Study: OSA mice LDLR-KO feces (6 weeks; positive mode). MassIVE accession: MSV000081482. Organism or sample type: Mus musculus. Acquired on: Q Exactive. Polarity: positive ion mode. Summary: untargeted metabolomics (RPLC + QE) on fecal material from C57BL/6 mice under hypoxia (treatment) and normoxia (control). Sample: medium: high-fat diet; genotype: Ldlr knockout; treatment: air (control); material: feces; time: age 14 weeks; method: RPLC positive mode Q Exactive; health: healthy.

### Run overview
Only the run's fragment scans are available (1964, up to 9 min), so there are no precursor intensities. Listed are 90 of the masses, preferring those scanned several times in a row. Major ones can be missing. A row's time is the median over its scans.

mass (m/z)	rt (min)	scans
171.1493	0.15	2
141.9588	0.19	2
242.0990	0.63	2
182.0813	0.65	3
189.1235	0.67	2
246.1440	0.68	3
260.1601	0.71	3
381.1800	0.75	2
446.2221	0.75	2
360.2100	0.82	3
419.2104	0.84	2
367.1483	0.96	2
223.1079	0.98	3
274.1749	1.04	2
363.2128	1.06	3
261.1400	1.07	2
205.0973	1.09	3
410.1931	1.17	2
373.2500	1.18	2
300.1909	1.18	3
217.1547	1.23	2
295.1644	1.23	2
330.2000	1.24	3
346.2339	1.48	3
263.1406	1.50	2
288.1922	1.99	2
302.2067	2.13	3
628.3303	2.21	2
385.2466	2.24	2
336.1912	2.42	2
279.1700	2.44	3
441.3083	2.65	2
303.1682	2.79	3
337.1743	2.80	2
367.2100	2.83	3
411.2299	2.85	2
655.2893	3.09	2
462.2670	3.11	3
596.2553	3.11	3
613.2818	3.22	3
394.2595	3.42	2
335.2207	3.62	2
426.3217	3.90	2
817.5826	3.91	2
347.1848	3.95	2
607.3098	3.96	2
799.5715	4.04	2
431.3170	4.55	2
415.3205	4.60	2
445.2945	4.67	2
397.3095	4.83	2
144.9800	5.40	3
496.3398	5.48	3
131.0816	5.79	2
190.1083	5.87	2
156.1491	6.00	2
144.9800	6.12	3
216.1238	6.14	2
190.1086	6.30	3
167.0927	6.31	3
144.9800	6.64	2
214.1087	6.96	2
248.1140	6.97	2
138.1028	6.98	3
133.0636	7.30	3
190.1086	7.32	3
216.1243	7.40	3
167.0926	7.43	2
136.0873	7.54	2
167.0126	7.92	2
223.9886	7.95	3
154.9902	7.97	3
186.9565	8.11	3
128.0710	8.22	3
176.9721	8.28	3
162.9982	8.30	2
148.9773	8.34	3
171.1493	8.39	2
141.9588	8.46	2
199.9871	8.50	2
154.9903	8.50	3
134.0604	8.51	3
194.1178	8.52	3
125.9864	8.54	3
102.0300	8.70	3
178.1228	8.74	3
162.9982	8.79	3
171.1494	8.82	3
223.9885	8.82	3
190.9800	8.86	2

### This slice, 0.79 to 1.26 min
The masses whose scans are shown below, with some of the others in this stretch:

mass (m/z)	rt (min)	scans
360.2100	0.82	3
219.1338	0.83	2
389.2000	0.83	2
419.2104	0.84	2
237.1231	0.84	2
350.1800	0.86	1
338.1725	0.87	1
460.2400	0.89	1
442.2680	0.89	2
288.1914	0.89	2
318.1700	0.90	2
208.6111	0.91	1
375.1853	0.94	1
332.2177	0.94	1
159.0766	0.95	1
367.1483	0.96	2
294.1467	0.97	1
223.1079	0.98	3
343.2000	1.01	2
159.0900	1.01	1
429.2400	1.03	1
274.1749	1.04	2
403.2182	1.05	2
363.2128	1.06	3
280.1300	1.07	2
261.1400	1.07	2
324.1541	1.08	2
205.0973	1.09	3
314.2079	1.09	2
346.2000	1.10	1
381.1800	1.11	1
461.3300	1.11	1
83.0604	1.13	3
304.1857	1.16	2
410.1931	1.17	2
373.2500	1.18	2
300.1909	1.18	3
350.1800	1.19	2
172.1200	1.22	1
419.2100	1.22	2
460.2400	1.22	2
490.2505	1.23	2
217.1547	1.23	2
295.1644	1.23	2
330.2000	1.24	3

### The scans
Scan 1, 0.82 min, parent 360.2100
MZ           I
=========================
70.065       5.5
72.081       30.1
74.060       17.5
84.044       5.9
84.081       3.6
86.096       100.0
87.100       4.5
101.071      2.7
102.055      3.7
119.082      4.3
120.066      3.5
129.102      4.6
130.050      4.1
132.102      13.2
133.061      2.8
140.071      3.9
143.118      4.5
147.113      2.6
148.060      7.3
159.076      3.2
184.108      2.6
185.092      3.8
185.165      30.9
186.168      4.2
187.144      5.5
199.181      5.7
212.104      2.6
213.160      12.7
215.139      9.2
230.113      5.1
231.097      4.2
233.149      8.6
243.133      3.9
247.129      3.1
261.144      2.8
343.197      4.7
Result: [M+H]+ of C16H29N3O6; a weak lead is Leu-Val-Glu, CC(C)CC(N)C(=O)NC(C(=O)NC(CCC(=O)O)C(=O)O)C(C)C or something close to it. Estimated probability 0.50. Likely class: Polypeptides.
Peaks:
  m/z 70.065 C4H8N+
  m/z 72.081 C4H10N+
  m/z 74.060 C3H8NO+
  m/z 84.044 C4H6NO+
  m/z 86.096 C5H12N+
  m/z 119.082 C4H11N2O2+
  m/z 129.102 C6H13N2O+
  m/z 130.050 C5H8NO3+
  m/z 132.102 C6H14NO2+
  m/z 143.118 C7H15N2O+
  m/z 148.060 C5H10NO4+
  m/z 185.165 C10H21N2O+
  m/z 187.144 C9H19N2O2+
  m/z 199.181 C11H23N2O+
  m/z 213.160 C11H21N2O2+
  m/z 215.139 C10H19N2O3+
  m/z 230.113 C9H16N3O4+
  m/z 231.097 C9H15N2O5+
  m/z 233.149 C10H21N2O4+
Ranked candidates for C16H29N3O6 [M+H]+:
  Leu-Val-Glu, CC(C)CC(N)C(=O)NC(C(=O)NC(CCC(=O)O)C(=O)O)C(C)C 0.08
  Val-Leu-Glu, CC(C)CC(NC(=O)C(N)C(C)C)C(=O)NC(CCC(=O)O)C(=O)O 0.06
  not listed 0.86

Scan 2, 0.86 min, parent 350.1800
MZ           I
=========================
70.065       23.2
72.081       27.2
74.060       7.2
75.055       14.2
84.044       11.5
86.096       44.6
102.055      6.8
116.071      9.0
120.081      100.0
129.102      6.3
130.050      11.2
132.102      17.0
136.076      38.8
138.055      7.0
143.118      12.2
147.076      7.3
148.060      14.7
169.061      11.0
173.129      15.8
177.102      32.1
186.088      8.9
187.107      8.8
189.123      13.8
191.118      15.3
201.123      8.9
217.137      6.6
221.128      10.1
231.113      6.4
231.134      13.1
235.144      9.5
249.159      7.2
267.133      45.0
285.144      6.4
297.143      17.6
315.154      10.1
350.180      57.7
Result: Low-mass fragments fit 130.050 C5H8NO3+, 120.081 C8H10N+, 116.071 C5H10NO2+, 102.055 C4H8NO2+, 86.096 C5H12N+, 84.044 C4H6NO+, 75.055 C2H7N2O+, 74.060 C3H8NO+, 72.081 C4H10N+, 70.065 C4H8N+. No formula scored well. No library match.

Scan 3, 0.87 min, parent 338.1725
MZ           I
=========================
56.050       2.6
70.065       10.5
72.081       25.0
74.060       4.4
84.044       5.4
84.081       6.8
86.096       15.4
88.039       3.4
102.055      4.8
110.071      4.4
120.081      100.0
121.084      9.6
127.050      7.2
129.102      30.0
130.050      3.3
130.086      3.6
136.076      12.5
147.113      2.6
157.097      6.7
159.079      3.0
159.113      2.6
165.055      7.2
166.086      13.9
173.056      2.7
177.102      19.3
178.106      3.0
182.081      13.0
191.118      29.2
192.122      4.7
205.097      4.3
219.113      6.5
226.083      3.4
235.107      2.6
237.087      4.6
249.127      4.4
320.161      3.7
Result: [M+H]+ of C16H23N3O5; a weak lead is Thr-Ala-Phe, CC(NC(=O)C(N)C(C)O)C(=O)NC(Cc1ccccc1)C(=O)O or something close to it. Estimated probability 0.51.
Peaks:
  m/z 70.065 C4H8N+
  m/z 72.081 C4H10N+
  m/z 74.060 C3H8NO+
  m/z 84.044 C4H6NO+
  m/z 84.081 C5H10N+
  m/z 86.096 C5H12N+
  m/z 102.055 C4H8NO2+
  m/z 110.071 C5H8N3+
  m/z 120.081 C8H10N+
  m/z 127.050 C5H7N2O2+
  m/z 129.102 C6H13N2O+
  m/z 136.076 C8H10NO+
  m/z 157.097 C7H13N2O2+
  m/z 165.055 C9H9O3+
  m/z 166.086 C9H12NO2+
  m/z 177.102 C10H13N2O+
  m/z 182.081 C9H12NO3+
  m/z 191.118 C11H15N2O+
  m/z 205.097 C11H13N2O2+
  m/z 219.113 C12H15N2O2+
  m/z 237.087 C11H13N2O4+

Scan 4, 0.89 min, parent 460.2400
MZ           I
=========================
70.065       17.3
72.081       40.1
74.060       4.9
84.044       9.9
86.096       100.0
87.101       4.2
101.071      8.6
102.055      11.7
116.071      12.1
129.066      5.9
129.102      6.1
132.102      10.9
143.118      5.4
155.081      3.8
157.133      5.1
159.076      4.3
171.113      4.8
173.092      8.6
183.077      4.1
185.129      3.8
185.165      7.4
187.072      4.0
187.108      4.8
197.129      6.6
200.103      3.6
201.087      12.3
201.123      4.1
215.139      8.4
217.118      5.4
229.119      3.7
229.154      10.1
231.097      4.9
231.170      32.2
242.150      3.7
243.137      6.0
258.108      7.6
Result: Likely formula C19H33N5O8 ([M+H]+, ion C19H34N5O8+). This scan alone may not settle the call. Estimated probability 0.78.
Peaks:
  m/z 70.065 C4H8N+
  m/z 72.081 C4H10N+
  m/z 74.060 C3H8NO+
  m/z 84.044 C4H6NO+
  m/z 86.096 C5H12N+
  m/z 101.071 C4H9N2O+
  m/z 102.055 C4H8NO2+
  m/z 116.071 C5H10NO2+
  m/z 129.066 C5H9N2O2+
  m/z 129.102 C6H13N2O+
  m/z 132.102 C6H14NO2+
  m/z 143.118 C7H15N2O+
  m/z 157.133 C8H17N2O+
  m/z 159.076 C6H11N2O3+
  m/z 171.113 C8H15N2O2+
  m/z 173.092 C7H13N2O3+
  m/z 183.077 C8H11N2O3+
  m/z 185.165 C10H21N2O+
  m/z 187.108 C8H15N2O3+
  m/z 197.129 C10H17N2O2+
  m/z 201.087 C8H13N2O4+
  m/z 201.123 C9H17N2O3+
  m/z 215.139 C10H19N2O3+
  m/z 217.118 C9H17N2O4+
  m/z 229.154 C11H21N2O3+
  m/z 231.097 C9H15N2O5+
  m/z 231.170 C11H23N2O3+
  m/z 243.137 C16H19O2+
  m/z 258.108 C10H16N3O5+

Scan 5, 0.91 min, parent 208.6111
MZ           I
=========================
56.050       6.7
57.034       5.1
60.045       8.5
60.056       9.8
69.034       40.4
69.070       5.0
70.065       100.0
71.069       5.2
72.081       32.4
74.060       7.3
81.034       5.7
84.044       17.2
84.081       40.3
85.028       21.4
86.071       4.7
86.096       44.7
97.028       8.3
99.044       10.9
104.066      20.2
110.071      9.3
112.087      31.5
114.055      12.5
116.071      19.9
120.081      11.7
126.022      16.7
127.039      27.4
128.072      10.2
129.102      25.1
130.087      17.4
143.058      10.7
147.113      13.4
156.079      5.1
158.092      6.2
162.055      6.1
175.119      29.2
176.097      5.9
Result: No formula scored well. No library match.

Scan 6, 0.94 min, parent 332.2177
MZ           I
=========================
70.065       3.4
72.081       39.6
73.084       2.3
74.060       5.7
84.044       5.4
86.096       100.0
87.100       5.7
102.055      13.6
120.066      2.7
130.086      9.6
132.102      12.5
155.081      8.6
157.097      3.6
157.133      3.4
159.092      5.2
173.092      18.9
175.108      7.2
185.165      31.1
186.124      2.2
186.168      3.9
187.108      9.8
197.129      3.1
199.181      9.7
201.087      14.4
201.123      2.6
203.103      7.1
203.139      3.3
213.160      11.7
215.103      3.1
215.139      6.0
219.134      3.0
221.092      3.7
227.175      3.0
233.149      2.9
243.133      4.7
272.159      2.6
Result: Likely formula C15H29N3O5 ([M+H]+, ion C15H30N3O5+). Estimated probability 0.94. Likely class: Polypeptides.
Peaks:
  m/z 72.081 C4H10N+
  m/z 74.060 C3H8NO+
  m/z 84.044 C4H6NO+
  m/z 86.096 C5H12N+
  m/z 102.055 C4H8NO2+
  m/z 130.086 C6H12NO2+
  m/z 132.102 C6H14NO2+
  m/z 155.081 C7H11N2O2+
  m/z 159.092 C10H11N2+
  m/z 173.092 C7H13N2O3+
  m/z 175.108 C7H15N2O3+
  m/z 185.165 C10H21N2O+
  m/z 187.108 C8H15N2O3+
  m/z 199.181 C11H23N2O+
  m/z 201.087 C8H13N2O4+
  m/z 203.103 C8H15N2O4+
  m/z 213.160 C11H21N2O2+
  m/z 215.139 C10H19N2O3+
  m/z 243.133 C11H19N2O4+
Ranked candidates for C15H29N3O5 [M+H]+:
  Ile-Ile-Ser, CCC(C)C(N)C(=O)NC(C(=O)NC(CO)C(=O)O)C(C)CC 0.09
  Ile-Leu-Ser, CCC(C)C(N)C(=O)NC(CC(C)C)C(=O)NC(CO)C(=O)O 0.08
  Leu-Ile-Ser, CCC(C)C(NC(=O)C(N)CC(C)C)C(=O)NC(CO)C(=O)O 0.07
  Leu-Leu-Ser, CC(C)CC(N)C(=O)NC(CC(C)C)C(=O)NC(CO)C(=O)O 0.05
  not listed 0.71

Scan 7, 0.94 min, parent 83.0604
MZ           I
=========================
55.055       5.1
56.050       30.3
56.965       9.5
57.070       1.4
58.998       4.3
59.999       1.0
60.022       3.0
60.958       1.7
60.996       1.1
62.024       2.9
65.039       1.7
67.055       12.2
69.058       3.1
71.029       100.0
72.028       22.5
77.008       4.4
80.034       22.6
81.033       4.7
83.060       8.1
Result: Ion formula probably C4H7N2+. This scan alone may not settle the call. Some main peaks are unassigned, so the spectrum may be mixed.

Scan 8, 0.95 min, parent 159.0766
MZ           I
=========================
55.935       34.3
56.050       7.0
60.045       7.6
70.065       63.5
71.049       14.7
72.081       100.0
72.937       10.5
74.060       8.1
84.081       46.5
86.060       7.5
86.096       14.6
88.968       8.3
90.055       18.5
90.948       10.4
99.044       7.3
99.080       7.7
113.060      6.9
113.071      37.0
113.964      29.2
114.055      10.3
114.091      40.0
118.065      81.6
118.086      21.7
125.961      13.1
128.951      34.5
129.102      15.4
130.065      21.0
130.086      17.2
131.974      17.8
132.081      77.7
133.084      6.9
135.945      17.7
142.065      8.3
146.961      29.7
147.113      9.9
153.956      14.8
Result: Likely formula C6H10N2O3 ([M+H]+, ion C6H11N2O3+). Some main peaks are unassigned, so the spectrum may be mixed.

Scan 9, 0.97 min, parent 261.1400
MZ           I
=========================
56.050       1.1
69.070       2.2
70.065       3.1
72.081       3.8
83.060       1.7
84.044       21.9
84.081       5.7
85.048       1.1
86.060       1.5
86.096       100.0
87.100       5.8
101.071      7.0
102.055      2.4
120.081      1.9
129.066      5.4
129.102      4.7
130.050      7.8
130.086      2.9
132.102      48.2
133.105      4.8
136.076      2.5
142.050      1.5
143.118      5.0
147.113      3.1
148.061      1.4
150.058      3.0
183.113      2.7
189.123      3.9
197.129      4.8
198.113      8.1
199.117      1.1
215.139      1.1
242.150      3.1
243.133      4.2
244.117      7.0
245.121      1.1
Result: Low-mass fragments fit 86.096 C5H12N+, 84.081 C5H10N+, 84.044 C4H6NO+. No formula scored well. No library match.

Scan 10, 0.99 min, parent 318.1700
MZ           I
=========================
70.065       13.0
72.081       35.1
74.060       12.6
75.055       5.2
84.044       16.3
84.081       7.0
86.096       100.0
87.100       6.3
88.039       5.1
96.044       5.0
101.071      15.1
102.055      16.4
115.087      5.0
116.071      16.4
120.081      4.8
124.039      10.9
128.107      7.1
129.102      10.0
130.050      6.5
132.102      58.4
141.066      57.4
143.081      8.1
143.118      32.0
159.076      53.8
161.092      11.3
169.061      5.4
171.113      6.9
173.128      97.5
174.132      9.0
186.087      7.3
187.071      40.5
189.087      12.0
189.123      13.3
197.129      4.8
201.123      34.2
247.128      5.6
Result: Low-mass fragments fit 130.050 C5H8NO3+, 116.071 C5H10NO2+, 102.055 C4H8NO2+, 101.071 C4H9N2O+, 88.039 C3H6NO2+, 86.096 C5H12N+, 84.081 C5H10N+, 84.044 C4H6NO+, 75.055 C2H7N2O+, 74.060 C3H8NO+, 72.081 C4H10N+, 70.065 C4H8N+. No formula scored well. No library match.

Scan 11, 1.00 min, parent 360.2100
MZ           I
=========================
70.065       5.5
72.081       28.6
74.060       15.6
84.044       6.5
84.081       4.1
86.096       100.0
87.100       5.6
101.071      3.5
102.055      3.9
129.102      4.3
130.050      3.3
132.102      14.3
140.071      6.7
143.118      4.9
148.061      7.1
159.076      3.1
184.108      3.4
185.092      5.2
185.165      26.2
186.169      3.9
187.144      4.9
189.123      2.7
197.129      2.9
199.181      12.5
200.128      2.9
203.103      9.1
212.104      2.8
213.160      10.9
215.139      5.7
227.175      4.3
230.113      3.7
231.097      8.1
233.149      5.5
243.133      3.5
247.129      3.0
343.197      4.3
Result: [M+H]+ of C16H29N3O6; a weak lead is Leu-Val-Glu, CC(C)CC(N)C(=O)NC(C(=O)NC(CCC(=O)O)C(=O)O)C(C)C or something close to it. Estimated probability 0.50. Likely class: Polypeptides.
Peaks:
  m/z 70.065 C4H8N+
  m/z 72.081 C4H10N+
  m/z 74.060 C3H8NO+
  m/z 84.044 C4H6NO+
  m/z 84.081 C5H10N+
  m/z 86.096 C5H12N+
  m/z 129.102 C6H13N2O+
  m/z 132.102 C6H14NO2+
  m/z 140.071 C7H10NO2+
  m/z 143.118 C7H15N2O+
  m/z 148.061 C5H10NO4+
  m/z 185.092 C8H13N2O3+
  m/z 185.165 C10H21N2O+
  m/z 187.144 C9H19N2O2+
  m/z 199.181 C11H23N2O+
  m/z 203.103 C8H15N2O4+
  m/z 213.160 C11H21N2O2+
  m/z 215.139 C10H19N2O3+
  m/z 227.175 C12H23N2O2+
  m/z 231.097 C9H15N2O5+
  m/z 233.149 C10H21N2O4+
Ranked candidates for C16H29N3O6 [M+H]+:
  Leu-Val-Glu, CC(C)CC(N)C(=O)NC(C(=O)NC(CCC(=O)O)C(=O)O)C(C)C 0.08
  Val-Leu-Glu, CC(C)CC(NC(=O)C(N)C(C)C)C(=O)NC(CCC(=O)O)C(=O)O 0.06
  not listed 0.86

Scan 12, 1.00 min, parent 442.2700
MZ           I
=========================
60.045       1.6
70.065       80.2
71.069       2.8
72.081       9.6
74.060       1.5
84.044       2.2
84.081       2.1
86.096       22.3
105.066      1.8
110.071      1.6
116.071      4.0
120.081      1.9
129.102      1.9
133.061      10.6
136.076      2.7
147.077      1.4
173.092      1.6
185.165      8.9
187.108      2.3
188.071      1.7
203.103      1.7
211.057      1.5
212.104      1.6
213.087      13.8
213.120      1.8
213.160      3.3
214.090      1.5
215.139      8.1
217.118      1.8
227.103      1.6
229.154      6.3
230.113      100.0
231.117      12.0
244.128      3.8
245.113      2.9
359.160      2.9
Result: Low-mass fragments fit 86.096 C5H12N+, 72.081 C4H10N+, 70.065 C4H8N+. Candidate ion formulas, none certain: C25H36N3O4+ 0.21. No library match.

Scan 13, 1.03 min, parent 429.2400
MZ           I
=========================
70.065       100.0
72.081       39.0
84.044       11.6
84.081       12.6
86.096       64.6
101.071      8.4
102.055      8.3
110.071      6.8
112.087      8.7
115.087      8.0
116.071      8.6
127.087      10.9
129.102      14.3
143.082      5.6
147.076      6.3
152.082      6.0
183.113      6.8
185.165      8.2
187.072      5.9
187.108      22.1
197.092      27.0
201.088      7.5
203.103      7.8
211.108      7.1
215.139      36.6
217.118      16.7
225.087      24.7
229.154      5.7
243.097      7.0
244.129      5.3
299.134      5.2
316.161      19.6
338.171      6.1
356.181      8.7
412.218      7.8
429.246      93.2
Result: Low-mass fragments fit 116.071 C5H10NO2+, 115.087 C5H11N2O+, 102.055 C4H8NO2+, 101.071 C4H9N2O+, 86.096 C5H12N+, 84.081 C5H10N+, 84.044 C4H6NO+, 72.081 C4H10N+, 70.065 C4H8N+. No formula scored well. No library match.

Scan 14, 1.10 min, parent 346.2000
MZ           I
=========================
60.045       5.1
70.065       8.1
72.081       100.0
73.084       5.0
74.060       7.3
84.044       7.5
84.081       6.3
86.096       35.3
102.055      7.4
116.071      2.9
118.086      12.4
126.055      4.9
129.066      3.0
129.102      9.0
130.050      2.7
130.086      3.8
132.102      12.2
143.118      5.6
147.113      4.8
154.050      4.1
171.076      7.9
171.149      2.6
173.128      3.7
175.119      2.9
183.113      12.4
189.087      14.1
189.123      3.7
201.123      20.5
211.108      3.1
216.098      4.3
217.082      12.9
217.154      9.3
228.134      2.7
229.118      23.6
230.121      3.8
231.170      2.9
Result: Likely formula C15H27N3O6 ([M+H]+, ion C15H28N3O6+). This scan alone may not settle the call. Estimated probability 0.79.
Peaks:
  m/z 60.045 C2H6NO+
  m/z 70.065 C4H8N+
  m/z 72.081 C4H10N+
  m/z 74.060 C3H8NO+
  m/z 84.044 C4H6NO+
  m/z 84.081 C5H10N+
  m/z 86.096 C5H12N+
  m/z 102.055 C4H8NO2+
  m/z 118.086 C5H12NO2+
  m/z 126.055 C6H8NO2+
  m/z 129.102 C6H13N2O+
  m/z 132.102 C6H14NO2+
  m/z 143.118 C7H15N2O+
  m/z 147.113 C6H15N2O2+
  m/z 154.050 C7H8NO3+
  m/z 171.076 C7H11N2O3+
  m/z 183.113 C9H15N2O2+
  m/z 189.087 C7H13N2O4+
  m/z 201.123 C9H17N2O3+
  m/z 216.098 C8H14N3O4+
  m/z 217.082 C8H13N2O5+
  m/z 217.154 C10H21N2O3+
  m/z 229.118 C10H17N2O4+

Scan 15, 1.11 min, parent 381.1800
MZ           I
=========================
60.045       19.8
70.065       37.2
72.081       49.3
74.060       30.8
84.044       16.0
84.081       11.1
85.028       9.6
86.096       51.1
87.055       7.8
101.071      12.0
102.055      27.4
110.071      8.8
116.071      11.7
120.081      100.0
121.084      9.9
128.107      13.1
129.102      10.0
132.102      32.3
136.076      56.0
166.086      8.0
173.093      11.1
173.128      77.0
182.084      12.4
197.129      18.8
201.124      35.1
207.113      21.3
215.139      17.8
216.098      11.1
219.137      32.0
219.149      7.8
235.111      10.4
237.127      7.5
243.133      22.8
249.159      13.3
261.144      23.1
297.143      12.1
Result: Low-mass fragments fit 120.081 C8H10N+, 116.071 C5H10NO2+, 102.055 C4H8NO2+, 101.071 C4H9N2O+, 87.055 C3H7N2O+, 86.096 C5H12N+, 85.028 C4H5O2+, 84.081 C5H10N+, 84.044 C4H6NO+, 74.060 C3H8NO+, 72.081 C4H10N+, 70.065 C4H8N+, 60.045 C2H6NO+. Candidate ion formulas, none certain: C22H25N2O4+ 0.44. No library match.

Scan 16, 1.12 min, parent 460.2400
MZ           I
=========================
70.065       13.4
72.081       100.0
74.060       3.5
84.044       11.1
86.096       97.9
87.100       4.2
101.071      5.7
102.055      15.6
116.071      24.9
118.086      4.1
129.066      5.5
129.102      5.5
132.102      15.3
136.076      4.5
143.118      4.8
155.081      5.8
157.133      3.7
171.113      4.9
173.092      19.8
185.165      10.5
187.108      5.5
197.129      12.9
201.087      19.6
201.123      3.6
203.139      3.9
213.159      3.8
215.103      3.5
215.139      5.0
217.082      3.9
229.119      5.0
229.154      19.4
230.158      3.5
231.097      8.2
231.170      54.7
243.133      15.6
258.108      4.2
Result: Likely formula C19H33N5O8 ([M+H]+, ion C19H34N5O8+). This scan alone may not settle the call. Estimated probability 0.81.
Peaks:
  m/z 70.065 C4H8N+
  m/z 72.081 C4H10N+
  m/z 84.044 C4H6NO+
  m/z 86.096 C5H12N+
  m/z 101.071 C4H9N2O+
  m/z 102.055 C4H8NO2+
  m/z 116.071 C5H10NO2+
  m/z 118.086 C5H12NO2+
  m/z 129.066 C5H9N2O2+
  m/z 129.102 C6H13N2O+
  m/z 132.102 C6H14NO2+
  m/z 136.076 C8H10NO+
  m/z 143.118 C7H15N2O+
  m/z 155.081 C7H11N2O2+
  m/z 171.113 C8H15N2O2+
  m/z 173.092 C7H13N2O3+
  m/z 185.165 C10H21N2O+
  m/z 187.108 C8H15N2O3+
  m/z 197.129 C10H17N2O2+
  m/z 201.087 C8H13N2O4+
  m/z 215.139 C10H19N2O3+
  m/z 229.119 C10H17N2O4+
  m/z 229.154 C11H21N2O3+
  m/z 231.097 C9H15N2O5+
  m/z 231.170 C11H23N2O3+
  m/z 243.133 C11H19N2O4+
  m/z 258.108 C10H16N3O5+

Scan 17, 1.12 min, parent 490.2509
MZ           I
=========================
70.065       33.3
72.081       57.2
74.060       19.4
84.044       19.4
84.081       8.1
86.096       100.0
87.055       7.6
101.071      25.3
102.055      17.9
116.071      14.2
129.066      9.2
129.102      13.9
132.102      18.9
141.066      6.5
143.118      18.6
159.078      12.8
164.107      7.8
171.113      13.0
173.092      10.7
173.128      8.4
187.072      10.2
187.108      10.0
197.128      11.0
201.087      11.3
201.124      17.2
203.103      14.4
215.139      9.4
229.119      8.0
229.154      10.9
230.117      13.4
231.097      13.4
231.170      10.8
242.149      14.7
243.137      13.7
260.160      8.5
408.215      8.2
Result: Low-mass fragments fit 116.071 C5H10NO2+, 102.055 C4H8NO2+, 101.071 C4H9N2O+, 87.055 C3H7N2O+, 86.096 C5H12N+, 84.081 C5H10N+, 84.044 C4H6NO+, 74.060 C3H8NO+, 72.081 C4H10N+, 70.065 C4H8N+. No formula scored well. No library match.

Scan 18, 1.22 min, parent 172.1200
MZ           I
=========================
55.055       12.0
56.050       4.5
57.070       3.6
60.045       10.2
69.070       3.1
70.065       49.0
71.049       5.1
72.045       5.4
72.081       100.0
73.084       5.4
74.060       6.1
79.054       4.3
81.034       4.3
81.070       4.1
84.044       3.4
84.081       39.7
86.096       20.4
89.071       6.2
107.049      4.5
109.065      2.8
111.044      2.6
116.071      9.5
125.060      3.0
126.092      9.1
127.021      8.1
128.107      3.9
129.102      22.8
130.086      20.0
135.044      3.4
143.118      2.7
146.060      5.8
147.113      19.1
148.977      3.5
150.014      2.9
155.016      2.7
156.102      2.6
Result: Low-mass fragments fit 116.071 C5H10NO2+, 89.071 C3H9N2O+. Candidate ion formulas, none certain: C6H14N5O+ 0.08. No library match.

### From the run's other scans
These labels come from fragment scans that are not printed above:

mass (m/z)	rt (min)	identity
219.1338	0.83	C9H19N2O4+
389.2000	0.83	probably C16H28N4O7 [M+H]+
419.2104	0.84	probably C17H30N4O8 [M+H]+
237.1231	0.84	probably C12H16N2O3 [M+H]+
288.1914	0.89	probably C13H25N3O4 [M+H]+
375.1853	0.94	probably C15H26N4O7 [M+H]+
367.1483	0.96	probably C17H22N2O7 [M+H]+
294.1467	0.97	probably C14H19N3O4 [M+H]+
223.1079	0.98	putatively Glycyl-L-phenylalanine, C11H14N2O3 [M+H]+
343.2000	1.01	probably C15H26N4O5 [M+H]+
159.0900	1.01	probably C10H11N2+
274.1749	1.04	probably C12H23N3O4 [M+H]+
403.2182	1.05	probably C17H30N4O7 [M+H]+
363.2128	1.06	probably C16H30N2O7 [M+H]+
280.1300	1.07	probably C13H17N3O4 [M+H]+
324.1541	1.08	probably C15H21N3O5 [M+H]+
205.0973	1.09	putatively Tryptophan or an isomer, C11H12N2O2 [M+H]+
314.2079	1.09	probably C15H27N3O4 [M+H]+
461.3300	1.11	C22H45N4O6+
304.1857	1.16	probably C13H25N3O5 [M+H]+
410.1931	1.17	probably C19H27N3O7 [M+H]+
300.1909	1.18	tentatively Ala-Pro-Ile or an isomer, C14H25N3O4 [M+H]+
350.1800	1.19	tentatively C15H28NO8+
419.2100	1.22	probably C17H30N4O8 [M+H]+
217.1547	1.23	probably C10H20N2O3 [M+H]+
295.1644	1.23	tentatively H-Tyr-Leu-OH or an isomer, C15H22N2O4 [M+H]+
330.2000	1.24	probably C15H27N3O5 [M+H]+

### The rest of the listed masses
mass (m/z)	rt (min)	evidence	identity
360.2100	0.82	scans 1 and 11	tentatively Leu-Val-Glu or an isomer, C16H29N3O6 [M+H]+
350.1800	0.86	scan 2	unknown
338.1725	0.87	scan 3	tentatively Thr-Ala-Phe or an isomer, C16H23N3O5 [M+H]+
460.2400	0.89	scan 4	probably C19H33N5O8 [M+H]+
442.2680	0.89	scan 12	unknown
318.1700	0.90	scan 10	unknown
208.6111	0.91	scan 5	unknown
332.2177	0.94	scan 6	probably C15H29N3O5 [M+H]+
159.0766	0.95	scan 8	probably C6H10N2O3 [M+H]+ (the spectrum may be mixed)
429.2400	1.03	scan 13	unknown
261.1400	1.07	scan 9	unknown
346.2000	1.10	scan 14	probably C15H27N3O6 [M+H]+
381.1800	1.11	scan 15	unknown
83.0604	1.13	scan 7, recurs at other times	tentatively C4H7N2+ (the spectrum may be mixed) (perhaps background, or a peak's tail)
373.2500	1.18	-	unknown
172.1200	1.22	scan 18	unknown
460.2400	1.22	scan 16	probably C19H33N5O8 [M+H]+
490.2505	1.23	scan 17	unknown